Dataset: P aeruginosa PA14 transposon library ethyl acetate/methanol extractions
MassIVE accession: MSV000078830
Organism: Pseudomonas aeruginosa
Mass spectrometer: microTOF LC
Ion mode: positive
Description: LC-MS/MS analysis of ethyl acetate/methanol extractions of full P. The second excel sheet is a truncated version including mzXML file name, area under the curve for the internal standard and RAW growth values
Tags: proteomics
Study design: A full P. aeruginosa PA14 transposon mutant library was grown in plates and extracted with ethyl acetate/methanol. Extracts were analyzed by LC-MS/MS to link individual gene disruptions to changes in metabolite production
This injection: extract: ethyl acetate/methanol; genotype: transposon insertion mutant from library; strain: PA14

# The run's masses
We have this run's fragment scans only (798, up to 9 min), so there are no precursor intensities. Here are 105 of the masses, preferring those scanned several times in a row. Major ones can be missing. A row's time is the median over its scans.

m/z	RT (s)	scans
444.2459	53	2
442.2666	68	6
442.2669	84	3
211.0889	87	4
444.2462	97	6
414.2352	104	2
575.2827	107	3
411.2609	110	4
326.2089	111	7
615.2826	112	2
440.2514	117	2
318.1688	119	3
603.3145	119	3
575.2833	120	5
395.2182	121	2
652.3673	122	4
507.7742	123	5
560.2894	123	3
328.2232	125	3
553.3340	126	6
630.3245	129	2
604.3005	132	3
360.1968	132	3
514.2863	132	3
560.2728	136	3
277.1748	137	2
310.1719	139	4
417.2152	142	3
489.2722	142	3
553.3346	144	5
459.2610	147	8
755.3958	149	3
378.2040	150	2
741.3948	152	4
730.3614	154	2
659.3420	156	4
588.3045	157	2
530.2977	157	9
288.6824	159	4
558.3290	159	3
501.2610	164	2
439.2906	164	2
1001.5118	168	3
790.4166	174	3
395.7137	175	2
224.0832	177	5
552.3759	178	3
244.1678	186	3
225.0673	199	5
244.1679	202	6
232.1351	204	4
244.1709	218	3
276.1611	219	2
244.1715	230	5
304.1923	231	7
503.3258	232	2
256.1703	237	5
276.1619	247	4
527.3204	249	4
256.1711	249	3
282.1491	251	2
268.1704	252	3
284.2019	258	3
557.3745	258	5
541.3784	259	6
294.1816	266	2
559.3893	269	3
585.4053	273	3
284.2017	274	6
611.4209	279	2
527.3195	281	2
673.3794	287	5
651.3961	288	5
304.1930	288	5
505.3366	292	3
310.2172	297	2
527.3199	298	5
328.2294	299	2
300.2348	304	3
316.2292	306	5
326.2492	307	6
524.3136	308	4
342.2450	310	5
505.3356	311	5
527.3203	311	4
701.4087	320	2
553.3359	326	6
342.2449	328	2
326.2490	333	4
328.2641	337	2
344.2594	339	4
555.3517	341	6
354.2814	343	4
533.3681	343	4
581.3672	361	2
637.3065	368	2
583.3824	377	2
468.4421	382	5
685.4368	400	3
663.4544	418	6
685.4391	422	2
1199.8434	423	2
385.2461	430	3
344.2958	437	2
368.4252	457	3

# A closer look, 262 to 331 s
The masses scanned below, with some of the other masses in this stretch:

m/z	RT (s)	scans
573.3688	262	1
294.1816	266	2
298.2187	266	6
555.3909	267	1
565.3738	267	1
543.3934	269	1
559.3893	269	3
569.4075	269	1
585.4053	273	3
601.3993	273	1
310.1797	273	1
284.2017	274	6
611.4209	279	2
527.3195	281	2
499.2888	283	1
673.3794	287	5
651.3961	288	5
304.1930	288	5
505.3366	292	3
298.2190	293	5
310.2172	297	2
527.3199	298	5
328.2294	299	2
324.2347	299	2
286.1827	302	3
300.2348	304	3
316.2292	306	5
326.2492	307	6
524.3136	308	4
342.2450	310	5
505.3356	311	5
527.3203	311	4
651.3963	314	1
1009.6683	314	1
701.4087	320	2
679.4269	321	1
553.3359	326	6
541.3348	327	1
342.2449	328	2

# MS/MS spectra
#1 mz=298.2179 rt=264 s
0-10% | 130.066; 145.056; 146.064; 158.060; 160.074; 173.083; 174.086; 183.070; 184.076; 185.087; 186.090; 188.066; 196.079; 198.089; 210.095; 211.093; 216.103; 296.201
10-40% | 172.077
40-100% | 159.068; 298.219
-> Ion formula probably C20H28NO+. This scan alone may not settle the call.
Peaks:
- 158.060 C10H8NO+
- 172.077 C11H10NO+
- 184.076 C12H10NO+
- 186.090 C12H12NO+
- 198.089 C13H12NO+
- 298.219 precursor

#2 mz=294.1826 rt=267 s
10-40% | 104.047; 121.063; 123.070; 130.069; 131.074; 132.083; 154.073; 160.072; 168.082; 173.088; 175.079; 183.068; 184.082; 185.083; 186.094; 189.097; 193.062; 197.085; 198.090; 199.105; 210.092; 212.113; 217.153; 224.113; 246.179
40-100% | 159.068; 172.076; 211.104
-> Ion formula probably C18H25NNaO+. This scan alone may not settle the call. Some main peaks are unassigned, so the spectrum may be mixed.

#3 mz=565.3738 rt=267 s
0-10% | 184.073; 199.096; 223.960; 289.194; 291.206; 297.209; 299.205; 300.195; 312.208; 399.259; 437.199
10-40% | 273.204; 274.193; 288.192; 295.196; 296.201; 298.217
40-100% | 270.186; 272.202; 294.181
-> Ion formula probably C36H50N2NaO2+. This ion alone may not settle the call.
Peaks:
- 270.186 C18H24NO+
- 272.202 C18H26NO+
- 288.192 C16H27NNaO2+
- 294.181 C18H25NNaO+

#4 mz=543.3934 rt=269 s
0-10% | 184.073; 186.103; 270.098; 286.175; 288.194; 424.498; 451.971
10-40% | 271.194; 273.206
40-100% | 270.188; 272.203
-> Ion formula probably C36H51N2O2+.
Peaks:
- 270.188 C18H24NO+
- 272.203 C18H26NO+
- 288.194 C18H26NO2+

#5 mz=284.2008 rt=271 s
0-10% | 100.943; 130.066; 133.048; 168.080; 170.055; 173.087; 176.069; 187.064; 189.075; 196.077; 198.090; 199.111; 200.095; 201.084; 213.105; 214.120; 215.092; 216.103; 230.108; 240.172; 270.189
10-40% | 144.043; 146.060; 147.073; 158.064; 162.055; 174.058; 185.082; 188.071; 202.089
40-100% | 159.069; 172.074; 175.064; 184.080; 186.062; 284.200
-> Ion C19H26NO+, likely [M+H]+ of C19H25NO; structure open. Some main peaks are unassigned, so the spectrum may be mixed.

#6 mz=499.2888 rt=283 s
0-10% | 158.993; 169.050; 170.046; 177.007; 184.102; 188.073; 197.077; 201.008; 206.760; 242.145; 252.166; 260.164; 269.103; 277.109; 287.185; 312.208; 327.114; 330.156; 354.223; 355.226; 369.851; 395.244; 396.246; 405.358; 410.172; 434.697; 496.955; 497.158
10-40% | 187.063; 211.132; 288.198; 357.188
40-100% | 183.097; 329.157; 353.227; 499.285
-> Tentatively CCCCCCCC(CC(=O)O)OC(=O)CC(CCCCC)OC1OC(C)C(O)C(O)C1O or a related isomer (C24H44O9, [M+Na]+). Likely class: Fatty Acyls.
Peaks:
- 158.993 C5H3O6+
- 169.050 C8H9O4+
- 197.077 C8H14NaO4+
- 269.103 C13H17O6+
- 353.227 C18H34NaO5+
- 499.285 precursor
Possible structures for C24H44O9 [M+Na]+ (probability):
- CCCCCCCC(CC(=O)O)OC(=O)CC(CCCCC)OC1OC(C)C(O)C(O)C1O (14%)
- CCCCCCCC(CC(=O)OC(CCCCC)CC(=O)O)OC1OC(C)C(O)C(O)C1O (in silico) (5%)
- not listed (81%)

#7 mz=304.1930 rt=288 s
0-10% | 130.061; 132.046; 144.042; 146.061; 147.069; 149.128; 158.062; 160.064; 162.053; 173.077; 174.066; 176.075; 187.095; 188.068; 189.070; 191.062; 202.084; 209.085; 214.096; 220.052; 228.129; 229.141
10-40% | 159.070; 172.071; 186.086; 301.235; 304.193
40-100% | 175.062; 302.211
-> Ion formula probably C18H26NO3+. This scan alone may not settle the call.

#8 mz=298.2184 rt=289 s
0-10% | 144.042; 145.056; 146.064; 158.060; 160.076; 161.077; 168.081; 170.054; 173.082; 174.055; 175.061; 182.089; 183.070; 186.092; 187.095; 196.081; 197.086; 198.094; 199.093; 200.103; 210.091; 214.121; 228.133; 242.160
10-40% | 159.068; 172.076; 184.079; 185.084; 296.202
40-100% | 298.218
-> Tentatively CCCCCCCCC=CCc1cc(=O)c2ccccc2[nH]1 or a related isomer (C20H27NO, [M+H]+). Likely class: Quinolines and derivatives. This scan alone may not settle the call.
Peaks:
- 158.060 C10H8NO+
- 160.076 C10H10NO+
- 168.081 C12H10N+
- 172.076 C11H10NO+
- 186.092 C12H12NO+
- 298.218 precursor
Possible structures for C20H27NO [M+H]+ (probability):
- CCCCCCCCC=CCc1cc(=O)c2ccccc2[nH]1 (47%)
- 2-[(E)-dec-1-enyl]-1-methylquinolin-4-one, CCCCCCCCC=Cc1cc(=O)c2ccccc2n1C (5%)
- 2-octyl-1-prop-1-enylquinolin-4-one, CC=Cn1c(CCCCCCCC)cc(=O)c2ccccc21 (4%)
- not listed (44%)

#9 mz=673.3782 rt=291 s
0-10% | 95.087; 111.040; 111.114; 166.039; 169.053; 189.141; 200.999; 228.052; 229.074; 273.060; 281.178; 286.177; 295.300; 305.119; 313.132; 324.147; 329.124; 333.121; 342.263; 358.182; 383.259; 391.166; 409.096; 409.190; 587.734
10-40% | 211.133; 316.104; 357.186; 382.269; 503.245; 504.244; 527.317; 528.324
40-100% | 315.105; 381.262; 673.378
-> Tentatively Rha-Rha-C10-C10, CCCCCCCC(CC(=O)O)OC(=O)CC(CCCCCCC)OC1OC(C)C(O)C(O)C1OC1OC(C)C(O)C(O)C1O or a related isomer (C32H58O13, [M+Na]+). Likely class: Fatty Acyls.
Peaks:
- 383.259 C18H39O8+
- 527.317 C26H48NaO9+
- 673.378 precursor

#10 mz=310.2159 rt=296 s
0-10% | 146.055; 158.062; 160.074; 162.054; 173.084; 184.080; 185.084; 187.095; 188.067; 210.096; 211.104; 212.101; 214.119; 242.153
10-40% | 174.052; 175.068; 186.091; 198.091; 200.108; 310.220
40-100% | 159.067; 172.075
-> Ion C21H28NO+, likely [M+H]+ of C21H27NO; structure open. Likely class: Quinolines and derivatives.
Peaks:
- 160.074 C10H10NO+
- 172.075 C11H10NO+
- 186.091 C12H12NO+
- 198.091 C13H12NO+
- 200.108 C13H14NO+
- 242.153 C16H20NO+ loss of C5H8
- 310.220 precursor
Possible structures for C21H27NO [M+H]+ (probability):
- CCCCCC=CCC=CCCc1cc(=O)c2ccccc2[nH]1 (in silico) (12%)
- 1-methyl-2-undeca-1,5-dienylquinolin-4-one, CCCCCC=CCCC=Cc1cc(=O)c2ccccc2n1C (3%)
- not listed (85%)

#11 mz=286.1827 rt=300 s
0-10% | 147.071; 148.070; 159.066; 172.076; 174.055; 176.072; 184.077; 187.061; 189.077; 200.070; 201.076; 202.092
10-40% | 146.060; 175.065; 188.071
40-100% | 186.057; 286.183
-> Reads as calcium adduct ion (CaC15H29NNa+).

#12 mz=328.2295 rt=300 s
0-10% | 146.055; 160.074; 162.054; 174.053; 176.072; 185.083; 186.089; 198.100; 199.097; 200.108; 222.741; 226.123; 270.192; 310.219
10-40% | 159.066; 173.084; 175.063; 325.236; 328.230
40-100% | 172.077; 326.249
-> Ion C21H30NO2+, likely [M+H]+ of C21H29NO2; structure open.

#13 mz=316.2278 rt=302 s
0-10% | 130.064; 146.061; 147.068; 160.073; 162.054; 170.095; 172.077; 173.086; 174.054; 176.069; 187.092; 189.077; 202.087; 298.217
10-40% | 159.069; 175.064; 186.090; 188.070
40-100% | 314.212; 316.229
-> Ion C20H30NO2+, likely [M+H]+ of C20H29NO2; structure open. Likely class: Quinolines and derivatives.
Peaks:
- 146.061 C9H8NO+
- 162.054 C9H8NO2+
- 172.077 C11H10NO+
- 174.054 C10H8NO2+
- 186.090 C12H12NO+
- 188.070 C11H10NO2+
- 298.217 C20H28NO+ loss of H2O
- 316.229 precursor
Possible structures for C20H29NO2 [M+H]+ (probability):
- 1-hydroxy-2-undecylquinolin-4-one, CCCCCCCCCCCc1cc(=O)c2ccccc2n1O (46%)
- 3-hydroxy-2-undecyl-1H-quinolin-4-one, CCCCCCCCCCCc1[nH]c2ccccc2c(=O)c1O (6%)
- 2-decyl-1-hydroxy-3-methylquinolin-4-one, CCCCCCCCCCc1c(C)c(=O)c2ccccc2n1O (4%)
- not listed (44%)

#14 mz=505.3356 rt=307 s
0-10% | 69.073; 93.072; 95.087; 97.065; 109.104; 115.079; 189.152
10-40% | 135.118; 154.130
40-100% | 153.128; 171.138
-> [M+H]+ of C26H48O9; probably Rha-C10-C10, CCCCCCCC(CC(=O)O)OC(=O)CC(CCCCCCC)OC1OC(C)C(O)C(O)C1O or a near isomer. Likely class: Fatty Acyls.
Peaks:
- 93.072 C7H9+
- 97.065 C6H9O+
- 135.118 C10H15+
- 153.128 C10H17O+
- 171.138 C10H19O2+

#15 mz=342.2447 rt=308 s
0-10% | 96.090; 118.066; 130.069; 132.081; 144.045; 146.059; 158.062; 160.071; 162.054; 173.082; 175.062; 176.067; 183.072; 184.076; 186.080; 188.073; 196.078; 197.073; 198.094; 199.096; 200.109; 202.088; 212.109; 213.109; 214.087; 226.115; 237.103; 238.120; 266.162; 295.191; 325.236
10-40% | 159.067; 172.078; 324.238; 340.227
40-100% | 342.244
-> Ion C22H32NO2+, likely [M+H]+ of C22H31NO2; structure open.

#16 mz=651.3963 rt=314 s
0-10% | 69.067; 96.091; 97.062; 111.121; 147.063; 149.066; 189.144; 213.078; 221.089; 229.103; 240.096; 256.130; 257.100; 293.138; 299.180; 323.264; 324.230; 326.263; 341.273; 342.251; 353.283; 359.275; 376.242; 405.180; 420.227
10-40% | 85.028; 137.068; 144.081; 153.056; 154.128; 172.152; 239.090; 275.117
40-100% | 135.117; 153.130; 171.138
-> Tentatively Rha-Rha-C10-C10, CCCCCCCC(CC(=O)O)OC(=O)CC(CCCCCCC)OC1OC(C)C(O)C(O)C1OC1OC(C)C(O)C(O)C1O or a related isomer (C32H58O13, [M+H]+). Likely class: Fatty Acyls.
Peaks:
- 85.028 C4H5O2+
- 135.117 C10H15+
- 147.063 C6H11O4+
- 153.056 C8H9O3+
- 171.138 C10H19O2+
- 213.078 C10H13O5+
- 229.103 C18H13+
- 239.090 C12H15O5+
- 257.100 C12H17O6+
- 293.138 C16H21O5+
- 299.180 C23H23+
- 353.283 C25H37O+
- 359.275 C20H39O5+
- 405.180 C18H29O10+

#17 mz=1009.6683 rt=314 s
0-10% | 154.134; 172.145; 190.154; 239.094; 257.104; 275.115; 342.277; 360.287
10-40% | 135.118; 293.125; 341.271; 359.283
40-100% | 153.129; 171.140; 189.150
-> Comes out with scan 14, and together they fit one molecule, C26H48O9, as [M+H]+ there and [2M+H]+ here. The ion is then C52H97O18+.

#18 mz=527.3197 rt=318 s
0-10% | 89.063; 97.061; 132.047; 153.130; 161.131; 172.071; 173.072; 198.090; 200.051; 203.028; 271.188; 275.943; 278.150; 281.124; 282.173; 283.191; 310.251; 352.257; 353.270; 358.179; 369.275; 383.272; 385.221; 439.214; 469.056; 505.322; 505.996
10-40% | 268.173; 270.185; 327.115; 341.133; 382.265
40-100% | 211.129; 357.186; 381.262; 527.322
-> Comes out with scan 14, and the two masses fit one molecule, C26H48O9, as [M+H]+ there and [M+Na]+ here. Tentatively Rha-C10-C10, CCCCCCCC(CC(=O)O)OC(=O)CC(CCCCCCC)OC1OC(C)C(O)C(O)C1O or a related isomer (C26H48O9, [M+Na]+).
Peaks:
- 97.061 C4H10NaO+
- 211.129 C10H20NaO3+
- 281.124 C11H21O8+
- 353.270 C21H37O4+
- 357.186 C16H30NaO7+
- 381.262 C20H38NaO5+
- 527.322 precursor

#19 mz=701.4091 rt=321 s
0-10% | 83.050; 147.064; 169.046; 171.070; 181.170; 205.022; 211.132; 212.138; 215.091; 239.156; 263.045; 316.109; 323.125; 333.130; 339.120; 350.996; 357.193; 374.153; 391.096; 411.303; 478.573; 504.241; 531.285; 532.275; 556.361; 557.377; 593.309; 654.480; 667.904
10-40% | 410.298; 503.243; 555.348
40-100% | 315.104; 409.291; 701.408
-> Tentatively CCCCCCCCCC(CC(=O)O)OC(=O)CC(CCCCCCC)OC1OC(C)C(O)C(O)C1OC1OC(C)C(O)C(O)C1O or a related isomer (C34H62O13, [M+Na]+). Likely class: Fatty Acyls.
Peaks:
- 169.046 C6H10NaO4+
- 531.285 C26H43O11+
- 555.348 C28H52NaO9+
- 701.408 precursor
Possible structures for C34H62O13 [M+Na]+ (probability):
- CCCCCCCCCC(CC(=O)O)OC(=O)CC(CCCCCCC)OC1OC(C)C(O)C(O)C1OC1OC(C)C(O)C(O)C1O (38%)
- not listed (62%)

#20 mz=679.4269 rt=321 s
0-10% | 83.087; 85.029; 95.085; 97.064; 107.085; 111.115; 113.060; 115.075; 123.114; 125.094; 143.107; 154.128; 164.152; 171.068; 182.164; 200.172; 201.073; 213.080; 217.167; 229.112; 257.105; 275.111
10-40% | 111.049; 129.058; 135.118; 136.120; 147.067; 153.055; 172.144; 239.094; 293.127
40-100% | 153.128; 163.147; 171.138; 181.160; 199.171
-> Comes out with scan 19, and together they fit one molecule, C34H62O13, as [M+Na]+ there and [M+H]+ here. Without that clue: Tentatively CCCCCCCCCC(CC(=O)OC(CCCCCCC)CC(=O)O)OC1OC(C)C(O)C(O)C1OC1OC(C)C(O)C(O)C1O or a related isomer (C34H62O13, [M+H]+). Likely class: Fatty Acyls.
Peaks:
- 83.087 C6H11+
- 85.029 C4H5O2+
- 95.085 C7H11+
- 97.064 C6H9O+
- 107.085 C8H11+
- 113.060 C6H9O2+
- 115.075 C6H11O2+
- 135.118 C10H15+
- 143.107 C8H15O2+
- 153.055 C8H9O3+
- 153.128 C10H17O+
- 163.147 C12H19+
- 171.138 C10H19O2+
- 181.160 C12H21O+
- 199.171 C12H23O2+
- 201.073 C9H13O5+
- 239.094 C12H15O5+
- 257.105 C12H17O6+
- 275.111 C12H19O7+
Possible structures for C34H62O13 [M+H]+ (probability):
- CCCCCCCCCC(CC(=O)OC(CCCCCCC)CC(=O)O)OC1OC(C)C(O)C(O)C1OC1OC(C)C(O)C(O)C1O (18%)
- CCCCCCCCCC(CC(=O)O)OC(=O)CC(CCCCCCC)OC1OC(C)C(O)C(O)C1OC1OC(C)C(O)C(O)C1O (14%)
- not listed (68%)

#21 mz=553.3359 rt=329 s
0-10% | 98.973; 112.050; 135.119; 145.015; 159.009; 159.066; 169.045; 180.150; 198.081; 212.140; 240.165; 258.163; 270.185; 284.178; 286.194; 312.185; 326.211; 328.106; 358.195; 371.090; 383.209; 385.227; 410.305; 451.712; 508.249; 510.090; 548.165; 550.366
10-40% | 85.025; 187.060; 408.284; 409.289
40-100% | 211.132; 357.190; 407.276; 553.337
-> Ion C28H50NaO9+, likely [M+Na]+ of C28H50O9; structure open. Likely class: Fatty Acyls. This scan alone may not settle the call.
Peaks:
- 85.025 C2H6NaO2+
- 159.066 C7H11O4+
- 187.060 C8H11O5+
- 383.209 C20H31O7+
- 407.276 C22H40NaO5+
- 409.289 C22H42NaO5+
- 553.337 precursor
Possible structures for C28H50O9 [M+Na]+ (probability):
- CCCCCCC=CCC(CC(=O)OC(CCCCCCC)CC(=O)O)OC1OC(C)C(O)C(O)C1O (18%)
- CCCCCCCC=CC(CC(=O)O)OC(=O)CC(CCCCCCC)OC1OC(C)C(O)C(O)C1O (in silico) (6%)
- not listed (76%)

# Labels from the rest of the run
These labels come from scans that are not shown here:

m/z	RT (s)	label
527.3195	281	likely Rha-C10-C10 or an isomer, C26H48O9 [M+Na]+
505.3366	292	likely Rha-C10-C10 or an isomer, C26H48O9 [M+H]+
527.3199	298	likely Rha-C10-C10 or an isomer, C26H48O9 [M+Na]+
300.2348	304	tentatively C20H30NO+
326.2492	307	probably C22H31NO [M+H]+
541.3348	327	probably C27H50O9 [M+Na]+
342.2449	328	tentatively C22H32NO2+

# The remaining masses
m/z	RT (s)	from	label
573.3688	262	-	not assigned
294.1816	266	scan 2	tentatively C18H25NNaO+ (the spectrum may be mixed)
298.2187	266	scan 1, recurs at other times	tentatively C20H28NO+ (perhaps background, or a peak's tail)
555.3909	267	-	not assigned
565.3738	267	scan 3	tentatively C36H50N2NaO2+
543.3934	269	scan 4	tentatively C36H51N2O2+
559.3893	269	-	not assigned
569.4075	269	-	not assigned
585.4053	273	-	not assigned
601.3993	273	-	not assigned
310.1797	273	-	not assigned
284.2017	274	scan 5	probably C19H25NO [M+H]+ (the spectrum may be mixed)
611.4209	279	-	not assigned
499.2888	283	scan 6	tentatively CCCCCCCC(CC(=O)O)OC(=O)CC(CCCCC)OC1OC(C)C(O)C(O)C1O or an isomer, C24H44O9 [M+Na]+
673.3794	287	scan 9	tentatively Rha-Rha-C10-C10 or an isomer, C32H58O13 [M+Na]+
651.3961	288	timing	probably [M+H]+ of the molecule that gives 673.3794 (tentatively Rha-Rha-C10-C10 or an isomer)
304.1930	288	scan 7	tentatively C18H26NO3+
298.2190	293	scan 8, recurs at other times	tentatively CCCCCCCCC=CCc1cc(=O)c2ccccc2[nH]1 or an isomer, C20H27NO [M+H]+ (perhaps background, or a peak's tail)
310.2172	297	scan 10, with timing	probably [M+H-H2O]+ of the molecule that gives 328.2294 (C21H29NO2)
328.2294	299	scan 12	probably C21H29NO2 [M+H]+
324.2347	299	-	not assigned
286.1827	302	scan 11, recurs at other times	probably a calcium adduct ion (perhaps background, or a peak's tail)
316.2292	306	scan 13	probably C20H29NO2 [M+H]+
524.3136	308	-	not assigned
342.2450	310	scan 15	probably C22H31NO2 [M+H]+
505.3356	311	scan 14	likely Rha-C10-C10 or an isomer, C26H48O9 [M+H]+
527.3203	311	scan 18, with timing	probably [M+Na]+ of the molecule that gives 505.3356 (likely Rha-C10-C10 or an isomer)
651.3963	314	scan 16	tentatively Rha-Rha-C10-C10 or an isomer, C32H58O13 [M+H]+
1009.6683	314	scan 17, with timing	probably [2M+H]+ of the molecule that gives 505.3356 (likely Rha-C10-C10 or an isomer)
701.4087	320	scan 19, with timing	tentatively CCCCCCCCCC(CC(=O)O)OC(=O)CC(CCCCCCC)OC1OC(C)C(O)C(O)C1OC1OC(C)C(O)C(O)C1O or an isomer, C34H62O13 [M+Na]+, though it may just be [M+Na]+ of the molecule that gives 679.4269 (C34H62O13)
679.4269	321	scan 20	tentatively CCCCCCCCCC(CC(=O)OC(CCCCCCC)CC(=O)O)OC1OC(C)C(O)C(O)C1OC1OC(C)C(O)C(O)C1O or an isomer, C34H62O13 [M+H]+
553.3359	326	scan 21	probably C28H50O9 [M+Na]+

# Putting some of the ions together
- At 287 s, 2 masses probably come from one molecule, tentatively Rha-Rha-C10-C10 or an isomer (C32H58O13): 673.3794 [M+Na]+ and 651.3961 [M+H]+.
- At 299 s, 2 masses probably come from one molecule, C21H29NO2: 328.2294 [M+H]+ and 310.2172 [M+H-H2O]+.
- At 311 s, 3 masses probably come from one molecule, likely Rha-C10-C10 or an isomer (C26H48O9): 505.3356 [M+H]+, 527.3203 [M+Na]+ and 1009.6683 [2M+H]+.